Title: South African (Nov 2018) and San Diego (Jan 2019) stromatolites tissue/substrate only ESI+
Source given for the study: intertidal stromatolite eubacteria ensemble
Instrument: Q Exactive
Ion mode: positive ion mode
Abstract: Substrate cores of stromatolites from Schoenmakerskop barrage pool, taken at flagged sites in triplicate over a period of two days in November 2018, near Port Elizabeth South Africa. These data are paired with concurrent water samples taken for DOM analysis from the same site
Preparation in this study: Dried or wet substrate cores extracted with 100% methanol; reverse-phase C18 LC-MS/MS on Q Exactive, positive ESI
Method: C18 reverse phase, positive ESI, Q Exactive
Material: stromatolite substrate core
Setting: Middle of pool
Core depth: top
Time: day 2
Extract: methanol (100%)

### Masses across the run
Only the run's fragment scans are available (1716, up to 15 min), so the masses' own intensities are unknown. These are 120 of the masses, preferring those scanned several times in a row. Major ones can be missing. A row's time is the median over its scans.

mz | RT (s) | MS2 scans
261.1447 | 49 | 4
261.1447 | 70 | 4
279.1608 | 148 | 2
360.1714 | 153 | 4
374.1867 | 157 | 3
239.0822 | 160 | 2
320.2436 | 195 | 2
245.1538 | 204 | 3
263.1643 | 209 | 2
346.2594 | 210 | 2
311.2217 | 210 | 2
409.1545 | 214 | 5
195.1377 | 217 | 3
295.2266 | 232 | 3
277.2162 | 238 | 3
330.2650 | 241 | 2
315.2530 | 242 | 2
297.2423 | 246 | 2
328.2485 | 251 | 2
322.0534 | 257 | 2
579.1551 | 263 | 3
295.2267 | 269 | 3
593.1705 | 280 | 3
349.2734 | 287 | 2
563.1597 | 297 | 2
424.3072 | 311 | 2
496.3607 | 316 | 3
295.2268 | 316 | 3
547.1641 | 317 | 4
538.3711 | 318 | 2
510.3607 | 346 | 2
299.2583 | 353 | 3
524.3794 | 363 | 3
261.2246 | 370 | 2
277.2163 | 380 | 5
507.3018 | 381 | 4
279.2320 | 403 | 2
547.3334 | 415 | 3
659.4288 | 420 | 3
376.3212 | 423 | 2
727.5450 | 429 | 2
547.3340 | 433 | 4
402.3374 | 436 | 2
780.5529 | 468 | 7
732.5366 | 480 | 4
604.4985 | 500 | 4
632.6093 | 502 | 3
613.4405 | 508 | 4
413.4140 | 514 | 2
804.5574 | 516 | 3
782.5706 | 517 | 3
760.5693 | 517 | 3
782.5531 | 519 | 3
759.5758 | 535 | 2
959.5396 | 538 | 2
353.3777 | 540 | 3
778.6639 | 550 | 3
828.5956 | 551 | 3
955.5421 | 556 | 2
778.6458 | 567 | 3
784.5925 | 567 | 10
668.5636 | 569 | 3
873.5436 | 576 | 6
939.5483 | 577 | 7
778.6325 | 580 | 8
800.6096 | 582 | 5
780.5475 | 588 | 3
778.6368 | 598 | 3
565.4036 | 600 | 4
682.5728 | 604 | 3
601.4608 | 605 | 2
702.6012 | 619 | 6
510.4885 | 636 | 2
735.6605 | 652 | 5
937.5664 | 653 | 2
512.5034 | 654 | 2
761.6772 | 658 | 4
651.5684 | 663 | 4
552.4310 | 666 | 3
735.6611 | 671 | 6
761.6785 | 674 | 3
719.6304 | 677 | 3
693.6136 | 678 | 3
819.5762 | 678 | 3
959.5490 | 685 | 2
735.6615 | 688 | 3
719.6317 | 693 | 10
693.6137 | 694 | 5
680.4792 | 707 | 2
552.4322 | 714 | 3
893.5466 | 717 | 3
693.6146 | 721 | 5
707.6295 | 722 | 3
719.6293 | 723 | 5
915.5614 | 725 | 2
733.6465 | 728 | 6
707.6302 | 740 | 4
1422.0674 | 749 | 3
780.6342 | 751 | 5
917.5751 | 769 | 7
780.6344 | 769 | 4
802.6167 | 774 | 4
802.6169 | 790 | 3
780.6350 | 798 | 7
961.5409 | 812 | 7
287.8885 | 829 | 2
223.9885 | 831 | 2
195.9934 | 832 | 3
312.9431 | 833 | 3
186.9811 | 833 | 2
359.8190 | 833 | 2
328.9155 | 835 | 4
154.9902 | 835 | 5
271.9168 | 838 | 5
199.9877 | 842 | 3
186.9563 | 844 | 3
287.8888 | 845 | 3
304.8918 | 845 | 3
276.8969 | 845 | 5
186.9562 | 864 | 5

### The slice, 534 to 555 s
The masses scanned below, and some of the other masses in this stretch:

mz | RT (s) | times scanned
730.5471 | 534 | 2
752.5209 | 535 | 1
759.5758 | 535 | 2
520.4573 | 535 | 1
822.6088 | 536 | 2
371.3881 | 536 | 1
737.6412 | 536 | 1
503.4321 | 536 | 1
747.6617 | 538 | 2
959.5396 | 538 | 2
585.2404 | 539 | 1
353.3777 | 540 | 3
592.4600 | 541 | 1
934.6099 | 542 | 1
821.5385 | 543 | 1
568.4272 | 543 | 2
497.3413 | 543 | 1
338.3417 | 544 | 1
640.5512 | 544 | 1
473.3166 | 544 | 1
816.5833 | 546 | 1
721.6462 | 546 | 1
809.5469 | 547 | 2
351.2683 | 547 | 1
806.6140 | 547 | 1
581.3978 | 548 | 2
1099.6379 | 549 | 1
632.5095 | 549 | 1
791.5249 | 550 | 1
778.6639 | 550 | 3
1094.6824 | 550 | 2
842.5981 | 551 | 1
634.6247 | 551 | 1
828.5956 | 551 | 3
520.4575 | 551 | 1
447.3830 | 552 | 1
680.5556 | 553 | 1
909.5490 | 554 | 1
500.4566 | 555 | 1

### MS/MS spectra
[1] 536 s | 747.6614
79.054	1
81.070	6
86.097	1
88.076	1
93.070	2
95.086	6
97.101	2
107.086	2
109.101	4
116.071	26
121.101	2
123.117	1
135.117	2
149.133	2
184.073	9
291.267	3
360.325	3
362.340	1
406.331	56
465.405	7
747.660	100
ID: By mass alone: 116.071 C5H10NO2+, 109.101 C8H13+, 95.086 C7H11+, 81.070 C6H9+. Candidate ion formulas, none certain: C46H87N2O5+, score 0.41. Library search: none.

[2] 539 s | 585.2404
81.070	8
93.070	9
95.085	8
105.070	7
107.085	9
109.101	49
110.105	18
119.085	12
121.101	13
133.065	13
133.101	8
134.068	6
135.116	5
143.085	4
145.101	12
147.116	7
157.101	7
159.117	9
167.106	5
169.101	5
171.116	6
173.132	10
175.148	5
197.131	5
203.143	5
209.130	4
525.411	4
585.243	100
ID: By mass alone: 173.132 C13H17+, 145.101 C11H13+, 121.101 C9H13+, 119.085 C9H11+, 109.101 C8H13+. No confident formula. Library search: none.

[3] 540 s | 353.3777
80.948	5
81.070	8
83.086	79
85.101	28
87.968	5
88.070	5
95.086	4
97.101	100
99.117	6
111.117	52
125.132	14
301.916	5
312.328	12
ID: Fragment formulas: 111.117 C8H15+, 97.101 C7H13+, 83.086 C6H11+. Ion C24H49O+, likely [M+H]+ of C24H48O; structure open. Class: Fatty Acyls.

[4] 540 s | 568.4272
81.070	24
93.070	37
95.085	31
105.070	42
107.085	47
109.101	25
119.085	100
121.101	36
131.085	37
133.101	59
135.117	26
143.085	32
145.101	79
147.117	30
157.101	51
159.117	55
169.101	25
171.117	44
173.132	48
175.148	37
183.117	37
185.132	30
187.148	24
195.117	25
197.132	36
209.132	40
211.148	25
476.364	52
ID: By mass alone: 159.117 C12H15+, 157.101 C12H13+, 145.101 C11H13+, 133.101 C10H13+, 119.085 C9H11+. Candidate ion formulas, none certain: C36H59NO2P+, score 0.15. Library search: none.

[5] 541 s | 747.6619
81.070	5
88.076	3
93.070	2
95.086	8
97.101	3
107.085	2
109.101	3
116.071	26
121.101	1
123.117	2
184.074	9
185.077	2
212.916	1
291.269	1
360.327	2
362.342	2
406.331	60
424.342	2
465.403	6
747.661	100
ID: By mass alone: 116.071 C5H10NO2+, 95.086 C7H11+, 81.070 C6H9+. Candidate ion formulas, none certain: C46H87N2O5+, score 0.39. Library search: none.

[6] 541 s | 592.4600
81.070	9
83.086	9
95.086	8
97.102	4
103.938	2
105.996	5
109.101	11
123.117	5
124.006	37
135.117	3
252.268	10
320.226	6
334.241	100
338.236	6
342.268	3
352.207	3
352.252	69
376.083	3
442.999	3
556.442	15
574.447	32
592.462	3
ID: Fragment formulas: 352.252 C17H38NO4S+, 334.241 C17H36NO3S+. Ion C32H66NO6S+, likely [M+H]+ of C32H65NO6S; structure open. Class: Fatty Acyls.
Possible structures for C32H65NO6S [M+H]+ (probability): CC(C)CCCCCCCCCCCC(O)C(CS(=O)(=O)O)NC(=O)C(O)CCCCCCCCCCC(C)C, p=0.19; CCCCCCCCCCCCCCC(O)C(CS(=O)(=O)O)NC(=O)C(O)CCCCCCCCCCCCC, p=0.03; not listed, p=0.78

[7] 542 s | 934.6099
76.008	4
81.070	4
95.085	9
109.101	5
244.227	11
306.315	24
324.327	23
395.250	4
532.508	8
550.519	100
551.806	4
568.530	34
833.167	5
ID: By mass alone: 109.101 C8H13+, 95.085 C7H11+. No confident formula. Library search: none.

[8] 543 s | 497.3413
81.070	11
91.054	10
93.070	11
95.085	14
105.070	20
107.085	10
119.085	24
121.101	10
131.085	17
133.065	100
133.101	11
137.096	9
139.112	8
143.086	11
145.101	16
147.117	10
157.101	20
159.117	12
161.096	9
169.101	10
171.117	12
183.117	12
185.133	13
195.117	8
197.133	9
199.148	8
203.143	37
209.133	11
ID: Tentatively CC(C=O)=CC=CC(C)=CC=CC(C)=CC=CC=C(C)C=CC=C(C)C=CC1=C(C)C(=O)CCC1(C)C or a related isomer (C35H44O2, [M+H]+). Class: Prenol lipids.
Possible structures (probability): CC(C=O)=CC=CC(C)=CC=CC(C)=CC=CC=C(C)C=CC=C(C)C=CC1=C(C)C(=O)CCC1(C)C as [M+H]+, p=0.26; CC(C=CC=C(C)C=CC(=O)C(C)(C)O)=CC=CC=C(C)C=CC=C(C)C=CC1=C(C)C(=O)CCC1(C)C as [M+H-H2O]+, p=0.05; CC(=O)C=CC=CC(C)=CC=CC(C)=CC=CC=C(C)C=CC=C(C)C=CC1=C(C)C(=O)CCC1(C)C as [M+H]+ (in silico), p=0.05; not listed, p=0.64

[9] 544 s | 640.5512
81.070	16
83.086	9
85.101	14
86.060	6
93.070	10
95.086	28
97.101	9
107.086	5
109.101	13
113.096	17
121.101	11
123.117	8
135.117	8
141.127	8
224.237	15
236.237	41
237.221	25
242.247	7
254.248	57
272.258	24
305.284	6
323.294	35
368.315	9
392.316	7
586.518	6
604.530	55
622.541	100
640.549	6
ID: Neutral losses: H2O to 622.541, 2 H2O to 604.530. Fragments: 622.541 C38H72NO5+, 604.530 C38H70NO4+, 254.248 C16H32NO+. Tentatively the lipid Cer 38:2;O5 (C38H73NO6, [M+H]+).

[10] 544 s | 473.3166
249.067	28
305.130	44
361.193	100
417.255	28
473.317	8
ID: Assigned ions: 361.193 C21H30O3P+, 305.130 C17H22O3P+. Ion C29H46O3P+, likely [M+H]+ of C29H45O3P; structure open. Class: Benzene and substituted derivatives.
Possible structures for C29H45O3P [M+H]+ (probability): CC(C)(C)c1ccc(OP(C)(=O)Oc2ccc(C(C)(C)C)cc2C(C)(C)C)c(C(C)(C)C)c1, p=0.25; bis(2,4-ditert-butylphenyl) methyl phosphite, COP(Oc1ccc(C(C)(C)C)cc1C(C)(C)C)Oc1ccc(C(C)(C)C)cc1C(C)(C)C, p=0.14; Cc1cc(C(C)(C)C)c(OP(O)Oc2ccc(C(C)(C)C)cc2C(C)(C)C)c(C(C)(C)C)c1, p=0.11; not listed, p=0.50

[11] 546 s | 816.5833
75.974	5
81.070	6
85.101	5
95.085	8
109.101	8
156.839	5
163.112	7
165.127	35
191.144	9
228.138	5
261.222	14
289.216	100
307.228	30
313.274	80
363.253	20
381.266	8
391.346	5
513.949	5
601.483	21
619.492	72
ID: By mass alone: 163.112 C11H15O+, 109.101 C8H13+, 95.085 C7H11+, 81.070 C6H9+. No confident formula. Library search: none.

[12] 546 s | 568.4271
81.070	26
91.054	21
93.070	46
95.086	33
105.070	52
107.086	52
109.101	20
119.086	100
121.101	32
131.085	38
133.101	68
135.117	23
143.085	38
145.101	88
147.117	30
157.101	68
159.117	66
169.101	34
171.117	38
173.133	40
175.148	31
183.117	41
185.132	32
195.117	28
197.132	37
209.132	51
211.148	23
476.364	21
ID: By mass alone: 159.117 C12H15+, 157.101 C12H13+, 145.101 C11H13+, 133.101 C10H13+, 119.086 C9H11+. Candidate ion formulas, none certain: C36H59NO2P+, score 0.13. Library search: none.

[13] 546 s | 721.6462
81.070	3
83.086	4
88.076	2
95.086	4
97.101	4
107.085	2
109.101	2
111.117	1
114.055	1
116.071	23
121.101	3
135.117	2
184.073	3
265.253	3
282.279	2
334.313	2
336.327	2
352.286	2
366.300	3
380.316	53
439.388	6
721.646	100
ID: By mass alone: 116.071 C5H10NO2+, 97.101 C7H13+, 95.086 C7H11+, 83.086 C6H11+, 81.070 C6H9+. Candidate ion formulas, none certain: C44H85N2O5+, score 0.35. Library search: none.

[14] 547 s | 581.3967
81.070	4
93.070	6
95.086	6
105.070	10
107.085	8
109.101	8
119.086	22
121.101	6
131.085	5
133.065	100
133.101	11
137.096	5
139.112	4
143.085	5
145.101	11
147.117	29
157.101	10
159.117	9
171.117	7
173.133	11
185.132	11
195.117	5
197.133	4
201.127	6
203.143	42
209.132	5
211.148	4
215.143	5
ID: Assigned ions: 203.143 C14H19O+, 133.065 C9H9O+. Composition C40H53O3+; not identified further. Class: Prenol lipids.

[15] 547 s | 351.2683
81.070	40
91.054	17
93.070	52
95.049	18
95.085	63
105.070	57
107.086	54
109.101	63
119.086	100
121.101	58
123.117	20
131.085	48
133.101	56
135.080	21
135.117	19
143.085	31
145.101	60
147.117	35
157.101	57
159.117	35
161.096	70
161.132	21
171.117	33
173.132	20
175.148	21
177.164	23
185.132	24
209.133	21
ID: Peaks explained: 161.096 C11H13O+, 119.086 C9H11+, 109.101 C8H13+, 95.085 C7H11+. Composition C25H35O+; not identified further. Class: Prenol lipids.

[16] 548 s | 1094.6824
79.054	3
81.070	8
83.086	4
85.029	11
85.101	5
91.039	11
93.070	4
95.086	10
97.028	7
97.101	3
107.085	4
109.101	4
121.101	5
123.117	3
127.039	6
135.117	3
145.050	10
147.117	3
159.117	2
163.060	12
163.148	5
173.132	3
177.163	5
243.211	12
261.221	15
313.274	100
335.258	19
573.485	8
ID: By mass alone: 163.060 C6H11O5+, 145.050 C6H9O4+, 95.086 C7H11+, 91.039 C3H7O3+, 85.029 C4H5O2+. No confident formula. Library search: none.

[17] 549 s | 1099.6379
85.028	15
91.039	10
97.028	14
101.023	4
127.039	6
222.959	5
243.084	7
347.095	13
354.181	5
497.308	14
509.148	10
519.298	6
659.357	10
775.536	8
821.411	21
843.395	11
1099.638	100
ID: By mass alone: 127.039 C6H7O3+, 101.023 C4H5O3+, 97.028 C5H5O2+, 91.039 C3H7O3+, 85.028 C4H5O2+. No confident formula. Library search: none.

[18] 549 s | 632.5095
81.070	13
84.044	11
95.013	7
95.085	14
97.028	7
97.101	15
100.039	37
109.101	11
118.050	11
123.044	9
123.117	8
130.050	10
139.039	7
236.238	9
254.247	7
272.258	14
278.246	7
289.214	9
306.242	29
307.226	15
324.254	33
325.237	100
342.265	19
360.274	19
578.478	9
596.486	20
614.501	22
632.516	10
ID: Peaks explained: 325.237 C19H33O4+, 324.254 C19H34NO3+, 100.039 C4H6NO2+. Ion C35H70NO8+, likely [M+H]+ of C35H69NO8; structure open.

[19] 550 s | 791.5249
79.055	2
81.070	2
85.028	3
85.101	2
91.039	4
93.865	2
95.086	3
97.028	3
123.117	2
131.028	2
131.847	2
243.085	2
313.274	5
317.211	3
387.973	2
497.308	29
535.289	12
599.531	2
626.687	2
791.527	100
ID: Assigned ions: 535.289 C27H44NaO9+, 497.308 C25H46NaO8+, 313.274 C19H37O3+. Tentative composition C43H76NaO11+.

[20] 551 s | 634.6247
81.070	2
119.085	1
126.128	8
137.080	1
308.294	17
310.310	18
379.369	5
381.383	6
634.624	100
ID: By mass alone: 126.128 C8H16N+, 119.085 C9H11+, 81.070 C6H9+. Candidate ion formulas, none certain: C40H80N3O2+, score 0.12. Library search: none.

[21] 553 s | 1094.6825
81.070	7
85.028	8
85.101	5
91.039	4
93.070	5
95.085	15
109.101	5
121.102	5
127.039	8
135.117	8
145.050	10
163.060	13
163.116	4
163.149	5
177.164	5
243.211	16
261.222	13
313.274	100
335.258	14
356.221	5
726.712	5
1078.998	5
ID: By mass alone: 145.050 C6H9O4+, 135.117 C10H15+, 127.039 C6H7O3+, 95.085 C7H11+, 85.028 C4H5O2+. No confident formula. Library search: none.

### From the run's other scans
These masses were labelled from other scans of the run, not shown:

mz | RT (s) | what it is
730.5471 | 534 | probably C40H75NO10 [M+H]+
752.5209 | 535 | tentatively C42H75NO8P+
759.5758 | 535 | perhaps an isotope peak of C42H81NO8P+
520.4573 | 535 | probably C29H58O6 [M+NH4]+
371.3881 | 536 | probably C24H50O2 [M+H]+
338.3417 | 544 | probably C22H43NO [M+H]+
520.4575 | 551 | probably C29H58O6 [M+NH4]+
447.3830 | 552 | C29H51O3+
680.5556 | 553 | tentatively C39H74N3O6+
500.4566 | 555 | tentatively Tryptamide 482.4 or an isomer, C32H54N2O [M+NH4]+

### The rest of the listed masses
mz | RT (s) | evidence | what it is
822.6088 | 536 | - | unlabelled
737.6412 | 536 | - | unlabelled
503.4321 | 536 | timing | probably [M+H]+ of the molecule that gives 520.4573 (C29H58O6)
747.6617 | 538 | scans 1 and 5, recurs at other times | unlabelled (perhaps background, or a peak's tail)
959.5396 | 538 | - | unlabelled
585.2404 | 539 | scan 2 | unlabelled
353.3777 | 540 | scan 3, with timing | probably [M+H-H2O]+ of the molecule that gives 371.3881 (C24H50O2)
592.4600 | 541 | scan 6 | probably C32H65NO6S [M+H]+
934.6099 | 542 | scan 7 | unlabelled
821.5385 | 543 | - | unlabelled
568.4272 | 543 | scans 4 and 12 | unlabelled
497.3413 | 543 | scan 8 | tentatively CC(C=O)=CC=CC(C)=CC=CC(C)=CC=CC=C(C)C=CC=C(C)C=CC1=C(C)C(=O)CCC1(C)C or an isomer, C35H44O2 [M+H]+
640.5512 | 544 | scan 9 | tentatively Cer 38:2;O5, C38H73NO6 [M+H]+
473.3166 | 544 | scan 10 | probably C29H45O3P [M+H]+
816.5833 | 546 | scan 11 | unlabelled
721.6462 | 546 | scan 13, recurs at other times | unlabelled (perhaps background, or a peak's tail)
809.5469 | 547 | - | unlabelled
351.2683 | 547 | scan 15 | C25H35O+
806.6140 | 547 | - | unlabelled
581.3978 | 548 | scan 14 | C40H53O3+
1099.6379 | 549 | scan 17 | unlabelled
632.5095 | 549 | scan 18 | probably C35H69NO8 [M+H]+
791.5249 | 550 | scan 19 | tentatively C43H76NaO11+
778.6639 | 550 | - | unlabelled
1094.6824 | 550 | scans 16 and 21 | unlabelled
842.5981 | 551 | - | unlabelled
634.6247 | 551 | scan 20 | unlabelled
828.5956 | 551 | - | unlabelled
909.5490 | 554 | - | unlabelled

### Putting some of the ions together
- At 535 s, 2 masses probably come from one molecule, C29H58O6: 520.4573 [M+NH4]+ and 503.4321 [M+H]+.
- At 536 s, 2 masses probably come from one molecule, C24H50O2: 371.3881 [M+H]+ and 353.3777 [M+H-H2O]+.